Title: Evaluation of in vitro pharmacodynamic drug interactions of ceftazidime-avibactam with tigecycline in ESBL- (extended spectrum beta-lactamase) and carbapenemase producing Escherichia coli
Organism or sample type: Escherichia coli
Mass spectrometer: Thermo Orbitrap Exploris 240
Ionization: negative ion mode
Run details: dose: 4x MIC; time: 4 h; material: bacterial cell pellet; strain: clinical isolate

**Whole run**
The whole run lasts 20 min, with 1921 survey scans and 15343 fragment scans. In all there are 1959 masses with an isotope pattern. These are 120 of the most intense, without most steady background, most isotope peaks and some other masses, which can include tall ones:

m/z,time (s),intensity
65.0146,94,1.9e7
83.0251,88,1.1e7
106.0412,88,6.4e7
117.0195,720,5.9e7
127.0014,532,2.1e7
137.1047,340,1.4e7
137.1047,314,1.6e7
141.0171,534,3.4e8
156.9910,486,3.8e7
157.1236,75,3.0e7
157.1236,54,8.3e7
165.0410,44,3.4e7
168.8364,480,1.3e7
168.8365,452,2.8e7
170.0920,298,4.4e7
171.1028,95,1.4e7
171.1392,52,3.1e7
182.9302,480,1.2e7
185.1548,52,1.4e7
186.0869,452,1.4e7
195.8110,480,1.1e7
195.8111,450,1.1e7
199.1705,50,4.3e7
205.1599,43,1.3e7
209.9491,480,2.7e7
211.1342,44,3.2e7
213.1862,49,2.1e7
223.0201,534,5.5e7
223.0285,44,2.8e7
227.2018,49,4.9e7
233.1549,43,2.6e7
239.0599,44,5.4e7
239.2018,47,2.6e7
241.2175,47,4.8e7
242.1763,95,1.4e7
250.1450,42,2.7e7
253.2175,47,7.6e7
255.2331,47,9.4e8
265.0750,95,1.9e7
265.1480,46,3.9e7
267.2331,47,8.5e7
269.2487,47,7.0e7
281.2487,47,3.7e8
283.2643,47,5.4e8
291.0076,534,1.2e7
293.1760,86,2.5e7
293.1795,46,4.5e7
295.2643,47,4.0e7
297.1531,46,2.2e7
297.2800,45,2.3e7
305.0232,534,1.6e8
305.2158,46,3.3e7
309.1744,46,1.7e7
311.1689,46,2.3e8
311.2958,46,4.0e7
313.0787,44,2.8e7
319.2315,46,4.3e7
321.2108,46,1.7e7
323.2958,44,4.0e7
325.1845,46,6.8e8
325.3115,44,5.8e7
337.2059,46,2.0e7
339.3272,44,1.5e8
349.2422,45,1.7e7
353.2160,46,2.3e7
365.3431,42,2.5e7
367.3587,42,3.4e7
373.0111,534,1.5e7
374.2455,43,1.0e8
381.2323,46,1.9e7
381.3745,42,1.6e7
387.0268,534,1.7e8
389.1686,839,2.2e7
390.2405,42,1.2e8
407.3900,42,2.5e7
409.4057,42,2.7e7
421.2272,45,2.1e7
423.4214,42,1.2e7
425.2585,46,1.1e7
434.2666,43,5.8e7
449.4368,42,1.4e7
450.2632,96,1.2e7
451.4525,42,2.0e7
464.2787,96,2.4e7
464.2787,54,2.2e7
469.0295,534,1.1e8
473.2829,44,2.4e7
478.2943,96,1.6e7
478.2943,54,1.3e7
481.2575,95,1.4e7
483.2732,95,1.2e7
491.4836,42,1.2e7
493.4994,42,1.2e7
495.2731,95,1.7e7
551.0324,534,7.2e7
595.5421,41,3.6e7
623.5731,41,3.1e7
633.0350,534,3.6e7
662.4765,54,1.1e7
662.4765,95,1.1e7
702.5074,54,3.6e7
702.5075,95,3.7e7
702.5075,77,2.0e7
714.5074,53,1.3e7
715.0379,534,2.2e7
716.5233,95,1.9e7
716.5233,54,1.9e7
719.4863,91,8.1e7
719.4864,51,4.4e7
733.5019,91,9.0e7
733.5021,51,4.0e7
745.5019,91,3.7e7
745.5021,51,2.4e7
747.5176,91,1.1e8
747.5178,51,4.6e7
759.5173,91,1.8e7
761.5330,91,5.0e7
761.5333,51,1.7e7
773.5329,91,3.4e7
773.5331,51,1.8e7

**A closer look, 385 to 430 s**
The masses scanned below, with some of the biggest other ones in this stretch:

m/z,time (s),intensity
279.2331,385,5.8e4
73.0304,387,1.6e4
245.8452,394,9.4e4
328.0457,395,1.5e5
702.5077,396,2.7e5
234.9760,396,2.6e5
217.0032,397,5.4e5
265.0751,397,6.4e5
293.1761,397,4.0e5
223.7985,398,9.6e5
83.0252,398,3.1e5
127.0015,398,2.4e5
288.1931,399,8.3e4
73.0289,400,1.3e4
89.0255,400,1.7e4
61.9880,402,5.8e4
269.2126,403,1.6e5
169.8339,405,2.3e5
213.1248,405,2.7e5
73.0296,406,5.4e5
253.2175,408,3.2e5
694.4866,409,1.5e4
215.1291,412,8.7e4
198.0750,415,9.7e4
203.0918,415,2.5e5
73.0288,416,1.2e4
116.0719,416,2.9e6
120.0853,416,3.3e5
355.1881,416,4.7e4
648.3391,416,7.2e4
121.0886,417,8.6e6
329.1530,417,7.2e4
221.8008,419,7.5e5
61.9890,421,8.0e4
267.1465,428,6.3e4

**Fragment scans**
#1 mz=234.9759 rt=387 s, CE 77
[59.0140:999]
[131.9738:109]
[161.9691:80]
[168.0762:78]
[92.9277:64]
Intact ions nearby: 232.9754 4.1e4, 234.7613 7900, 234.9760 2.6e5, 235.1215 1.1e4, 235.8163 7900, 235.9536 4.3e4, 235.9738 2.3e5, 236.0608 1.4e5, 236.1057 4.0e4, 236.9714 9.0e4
Reads as inorganic or metal-containing ion. A better scan would help confirm this. Estimated probability 0.78.

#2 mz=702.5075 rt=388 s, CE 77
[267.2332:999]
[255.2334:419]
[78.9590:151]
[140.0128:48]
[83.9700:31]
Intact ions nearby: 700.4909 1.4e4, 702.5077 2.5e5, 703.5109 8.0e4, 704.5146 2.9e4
Lipid: PE 16:0_17:1 (C38H74NO8P, [M-H]-).
Peak assignments: 78.9590 O3P- | 140.0128 C2H7NO4P- | 255.2334 C16H31O2- | 267.2332 C17H31O2-

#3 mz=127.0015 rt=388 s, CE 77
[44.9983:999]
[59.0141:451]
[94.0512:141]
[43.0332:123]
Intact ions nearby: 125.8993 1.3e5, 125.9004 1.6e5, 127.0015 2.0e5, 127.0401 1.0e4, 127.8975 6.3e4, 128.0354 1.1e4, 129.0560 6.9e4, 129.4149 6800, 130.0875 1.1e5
Reads as salt cluster ion (C3H4O4Na-). A better scan would help confirm this. Estimated probability 0.95.

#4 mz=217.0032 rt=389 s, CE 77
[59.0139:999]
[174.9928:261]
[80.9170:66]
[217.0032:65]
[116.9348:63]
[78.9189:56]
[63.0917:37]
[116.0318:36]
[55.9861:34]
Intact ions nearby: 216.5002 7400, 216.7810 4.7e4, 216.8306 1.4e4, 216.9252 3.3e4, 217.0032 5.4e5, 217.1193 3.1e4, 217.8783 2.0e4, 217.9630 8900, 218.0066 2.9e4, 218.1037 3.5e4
Formula candidates: C4H11O6P2-, score 0.56; C5H5N4O4S-, score 0.15. If right, neutral C4H12O6P2, [M-H]-. If C4H11O6P2-: fragment formulas: 174.9928 C2H9O5P2-, 59.0139 C2H3O2-. Mass differences fit C2H2O to 174.9928.

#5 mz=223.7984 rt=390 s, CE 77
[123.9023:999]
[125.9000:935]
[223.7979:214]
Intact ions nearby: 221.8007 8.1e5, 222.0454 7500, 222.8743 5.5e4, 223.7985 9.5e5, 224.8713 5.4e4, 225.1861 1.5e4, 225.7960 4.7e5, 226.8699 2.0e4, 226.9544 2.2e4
Reads as inorganic or metal-containing ion. A better scan would help confirm this. Estimated probability 0.78.

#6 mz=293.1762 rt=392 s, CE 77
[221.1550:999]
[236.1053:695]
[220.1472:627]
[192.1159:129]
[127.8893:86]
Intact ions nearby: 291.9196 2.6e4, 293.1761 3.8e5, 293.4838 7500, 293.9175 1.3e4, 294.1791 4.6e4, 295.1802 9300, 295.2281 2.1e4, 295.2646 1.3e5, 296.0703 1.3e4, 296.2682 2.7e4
The ion is best explained as C17H25O4-.
Peak assignments: 192.1159 C12H16O2-• | 220.1472 C14H20O2-• | 221.1550 C14H21O2- loss of C3H4O2 | 236.1053 C13H16O4-•

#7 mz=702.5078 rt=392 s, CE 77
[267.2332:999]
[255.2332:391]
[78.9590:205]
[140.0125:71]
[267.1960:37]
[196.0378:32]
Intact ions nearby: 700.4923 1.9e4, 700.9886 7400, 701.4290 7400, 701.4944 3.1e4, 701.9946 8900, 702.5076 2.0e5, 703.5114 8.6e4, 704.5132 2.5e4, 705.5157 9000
phosphatidylethanolamine; PE 16:0_17:1; C38H74NO8P; [M-H]-. Chain lengths come from the fragments; sn-positions and double-bond positions are open.
Peak assignments: 78.9590 O3P- | 140.0125 C2H7NO4P- | 255.2332 C16H31O2- | 267.2332 C17H31O2-

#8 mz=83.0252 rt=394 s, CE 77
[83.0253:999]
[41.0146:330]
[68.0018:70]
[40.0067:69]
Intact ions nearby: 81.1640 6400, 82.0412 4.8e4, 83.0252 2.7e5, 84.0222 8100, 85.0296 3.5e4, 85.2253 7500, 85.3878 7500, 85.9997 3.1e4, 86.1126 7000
C3H3N2O-; most likely C3H4N2O as [M-H]-. No structure assigned. Estimated probability 0.99.
Peak assignments: 68.0018 C2N2O-• | 83.0253 C3H3N2O- precursor
Candidates for C3H4N2O [M-H]-, with the chance of each: N-cyanoacetamide, CC(=O)NC#N 0.43 | other 0.57

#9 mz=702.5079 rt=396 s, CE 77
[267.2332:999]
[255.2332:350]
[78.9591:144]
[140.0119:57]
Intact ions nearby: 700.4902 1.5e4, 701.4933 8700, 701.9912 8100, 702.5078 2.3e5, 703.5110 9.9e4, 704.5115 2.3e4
phosphatidylethanolamine; PE 16:0_17:1; C38H74NO8P; [M-H]-.
Peak assignments: 78.9591 O3P- | 140.0119 C2H7NO4P- | 255.2332 C16H31O2- | 267.2332 C17H31O2-

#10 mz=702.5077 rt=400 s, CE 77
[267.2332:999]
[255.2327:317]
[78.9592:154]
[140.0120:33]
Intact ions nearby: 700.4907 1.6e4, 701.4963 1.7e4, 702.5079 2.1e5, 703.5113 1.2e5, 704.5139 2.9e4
phosphatidylethanolamine; PE 16:0_17:1; C38H74NO8P; [M-H]-.
Peak assignments: 78.9592 O3P- | 255.2327 C16H31O2- | 267.2332 C17H31O2-

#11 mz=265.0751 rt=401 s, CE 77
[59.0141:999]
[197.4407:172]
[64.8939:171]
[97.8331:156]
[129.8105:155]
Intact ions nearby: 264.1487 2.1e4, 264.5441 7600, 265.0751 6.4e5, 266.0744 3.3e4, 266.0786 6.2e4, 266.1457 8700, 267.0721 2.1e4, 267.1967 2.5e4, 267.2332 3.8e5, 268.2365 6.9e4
C10H17O6S-; most likely C10H18O6S as [M-H]-. No structure assigned. A better scan would help confirm this. Estimated probability 0.73.
Peak assignments: 59.0141 C2H3O2-

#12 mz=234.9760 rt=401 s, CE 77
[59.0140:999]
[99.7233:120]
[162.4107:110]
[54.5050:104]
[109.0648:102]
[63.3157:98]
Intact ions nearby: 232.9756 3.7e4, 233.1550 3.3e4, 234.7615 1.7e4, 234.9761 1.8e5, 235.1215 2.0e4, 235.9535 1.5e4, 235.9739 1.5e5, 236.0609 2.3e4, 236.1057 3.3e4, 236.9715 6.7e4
Reads as inorganic or metal-containing ion. A better scan would help confirm this. Estimated probability 0.78.

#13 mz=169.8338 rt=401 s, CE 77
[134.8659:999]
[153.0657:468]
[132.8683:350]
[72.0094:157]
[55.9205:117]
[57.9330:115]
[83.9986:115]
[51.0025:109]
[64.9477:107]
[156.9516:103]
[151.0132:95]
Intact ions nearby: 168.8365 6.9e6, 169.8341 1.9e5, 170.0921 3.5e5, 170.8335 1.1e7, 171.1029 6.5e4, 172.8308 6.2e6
Reads as inorganic or metal-containing ion. Estimated probability 0.80. The spectrum may be mixed.

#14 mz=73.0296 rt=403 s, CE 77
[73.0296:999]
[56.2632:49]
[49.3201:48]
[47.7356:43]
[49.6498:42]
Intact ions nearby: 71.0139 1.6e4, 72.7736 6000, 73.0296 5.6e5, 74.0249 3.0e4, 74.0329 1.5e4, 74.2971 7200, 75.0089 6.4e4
Best ion formula, uncertain: C3H5O2-. A better scan would help confirm this.

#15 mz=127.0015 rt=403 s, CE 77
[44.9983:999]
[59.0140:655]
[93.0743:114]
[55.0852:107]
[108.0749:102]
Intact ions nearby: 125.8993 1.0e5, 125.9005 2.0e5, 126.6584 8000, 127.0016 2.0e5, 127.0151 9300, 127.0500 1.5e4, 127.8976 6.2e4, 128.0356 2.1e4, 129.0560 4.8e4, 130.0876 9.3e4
Reads as salt cluster ion (C3H4O4Na-). Estimated probability 0.97.

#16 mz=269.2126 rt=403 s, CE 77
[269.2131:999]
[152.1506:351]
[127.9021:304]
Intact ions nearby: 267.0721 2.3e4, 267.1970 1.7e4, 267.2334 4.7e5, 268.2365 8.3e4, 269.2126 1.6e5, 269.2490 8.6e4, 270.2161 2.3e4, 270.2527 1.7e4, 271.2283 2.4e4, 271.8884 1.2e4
Best ion formula, uncertain: C16H29O3-. A better scan would help confirm this.

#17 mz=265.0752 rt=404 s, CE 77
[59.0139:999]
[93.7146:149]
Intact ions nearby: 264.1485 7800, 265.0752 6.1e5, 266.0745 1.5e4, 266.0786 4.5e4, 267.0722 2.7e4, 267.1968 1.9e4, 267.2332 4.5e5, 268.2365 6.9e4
C10H17O6S-; most likely C10H18O6S as [M-H]-. No structure assigned. A better scan would help confirm this. Estimated probability 0.73.
Peak assignments: 59.0139 C2H3O2-

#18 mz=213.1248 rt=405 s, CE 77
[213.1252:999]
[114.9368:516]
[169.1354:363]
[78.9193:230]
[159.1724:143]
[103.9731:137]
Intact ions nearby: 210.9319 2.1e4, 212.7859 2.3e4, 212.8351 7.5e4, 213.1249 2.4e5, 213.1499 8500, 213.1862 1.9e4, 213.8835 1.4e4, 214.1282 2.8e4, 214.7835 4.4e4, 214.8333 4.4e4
Ion formula C10H17N2O3-; adduct and structure open. A better scan would help confirm this.

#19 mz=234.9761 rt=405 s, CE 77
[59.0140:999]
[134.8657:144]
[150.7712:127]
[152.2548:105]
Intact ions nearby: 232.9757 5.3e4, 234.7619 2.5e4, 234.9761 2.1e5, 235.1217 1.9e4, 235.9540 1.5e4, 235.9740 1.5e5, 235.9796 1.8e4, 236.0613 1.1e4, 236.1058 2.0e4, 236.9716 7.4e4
Reads as inorganic or metal-containing ion. A better scan would help confirm this. Estimated probability 0.78.

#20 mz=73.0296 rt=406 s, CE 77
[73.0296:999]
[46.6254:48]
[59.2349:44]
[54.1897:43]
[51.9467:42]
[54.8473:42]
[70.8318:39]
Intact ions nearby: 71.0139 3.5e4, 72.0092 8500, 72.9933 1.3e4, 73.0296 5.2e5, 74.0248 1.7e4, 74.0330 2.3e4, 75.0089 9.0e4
Ion formula C3H5O2-; adduct and structure open. A better scan would help confirm this.

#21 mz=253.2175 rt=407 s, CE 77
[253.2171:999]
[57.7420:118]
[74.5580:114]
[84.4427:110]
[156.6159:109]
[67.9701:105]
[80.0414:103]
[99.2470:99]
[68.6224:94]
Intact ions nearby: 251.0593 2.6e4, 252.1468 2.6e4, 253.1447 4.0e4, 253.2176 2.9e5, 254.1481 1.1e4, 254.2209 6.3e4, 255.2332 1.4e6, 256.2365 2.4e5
Ion formula C16H29O2-; adduct and structure open. A better scan would help confirm this.

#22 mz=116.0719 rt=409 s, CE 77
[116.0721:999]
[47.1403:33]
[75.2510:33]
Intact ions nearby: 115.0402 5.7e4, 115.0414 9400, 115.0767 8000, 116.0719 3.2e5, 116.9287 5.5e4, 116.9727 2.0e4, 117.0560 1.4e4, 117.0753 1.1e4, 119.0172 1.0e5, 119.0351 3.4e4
Best ion formula, uncertain: C5H10NO2-. A better scan would help confirm this.

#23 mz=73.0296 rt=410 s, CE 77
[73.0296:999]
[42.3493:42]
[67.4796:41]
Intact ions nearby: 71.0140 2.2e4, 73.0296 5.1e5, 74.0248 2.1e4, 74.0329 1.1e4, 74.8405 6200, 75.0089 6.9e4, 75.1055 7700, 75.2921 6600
Best ion formula, uncertain: C3H5O2-. A better scan would help confirm this.

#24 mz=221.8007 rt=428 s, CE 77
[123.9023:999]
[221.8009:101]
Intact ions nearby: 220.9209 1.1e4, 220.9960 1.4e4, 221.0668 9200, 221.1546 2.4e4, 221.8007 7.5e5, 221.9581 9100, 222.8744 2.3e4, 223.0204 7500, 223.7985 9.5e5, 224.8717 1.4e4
Reads as inorganic or metal-containing ion. Estimated probability 0.65.

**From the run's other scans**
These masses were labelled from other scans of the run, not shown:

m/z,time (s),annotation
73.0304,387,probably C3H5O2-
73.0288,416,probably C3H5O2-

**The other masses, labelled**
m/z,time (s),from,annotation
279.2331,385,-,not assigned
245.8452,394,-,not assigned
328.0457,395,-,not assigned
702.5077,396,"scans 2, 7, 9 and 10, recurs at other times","PE 16:0_17:1, C38H74NO8P [M-H]- (perhaps background, or a peak's tail)"
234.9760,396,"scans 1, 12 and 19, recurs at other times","probably an inorganic or metal-containing ion (perhaps background, or a peak's tail)"
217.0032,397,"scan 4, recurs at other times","not assigned (perhaps background, or a peak's tail)"
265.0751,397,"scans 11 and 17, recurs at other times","probably C10H18O6S [M-H]- (perhaps background, or a peak's tail)"
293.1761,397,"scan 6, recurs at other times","C17H25O4- (perhaps background, or a peak's tail)"
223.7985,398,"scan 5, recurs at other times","probably an inorganic or metal-containing ion (perhaps background, or a peak's tail)"
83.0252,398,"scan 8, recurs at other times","probably C3H4N2O [M-H]- (perhaps background, or a peak's tail)"
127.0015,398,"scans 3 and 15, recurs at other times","probably a salt cluster ion (perhaps background, or a peak's tail)"
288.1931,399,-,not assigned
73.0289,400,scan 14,tentatively C3H5O2-
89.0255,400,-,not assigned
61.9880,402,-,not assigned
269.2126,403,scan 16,tentatively C16H29O3-
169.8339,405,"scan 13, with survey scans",probably an isotope peak of 167.8370
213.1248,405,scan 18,probably C10H17N2O3-
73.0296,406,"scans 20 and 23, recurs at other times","probably C3H5O2- (perhaps background, or a peak's tail)"
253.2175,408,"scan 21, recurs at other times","probably C16H29O2- (perhaps background, or a peak's tail)"
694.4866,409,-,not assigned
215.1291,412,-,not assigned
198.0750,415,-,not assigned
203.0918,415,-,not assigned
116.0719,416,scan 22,tentatively C5H10NO2-
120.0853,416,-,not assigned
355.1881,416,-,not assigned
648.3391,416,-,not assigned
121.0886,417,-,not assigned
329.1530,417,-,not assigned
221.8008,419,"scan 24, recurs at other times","probably an inorganic or metal-containing ion (perhaps background, or a peak's tail)"
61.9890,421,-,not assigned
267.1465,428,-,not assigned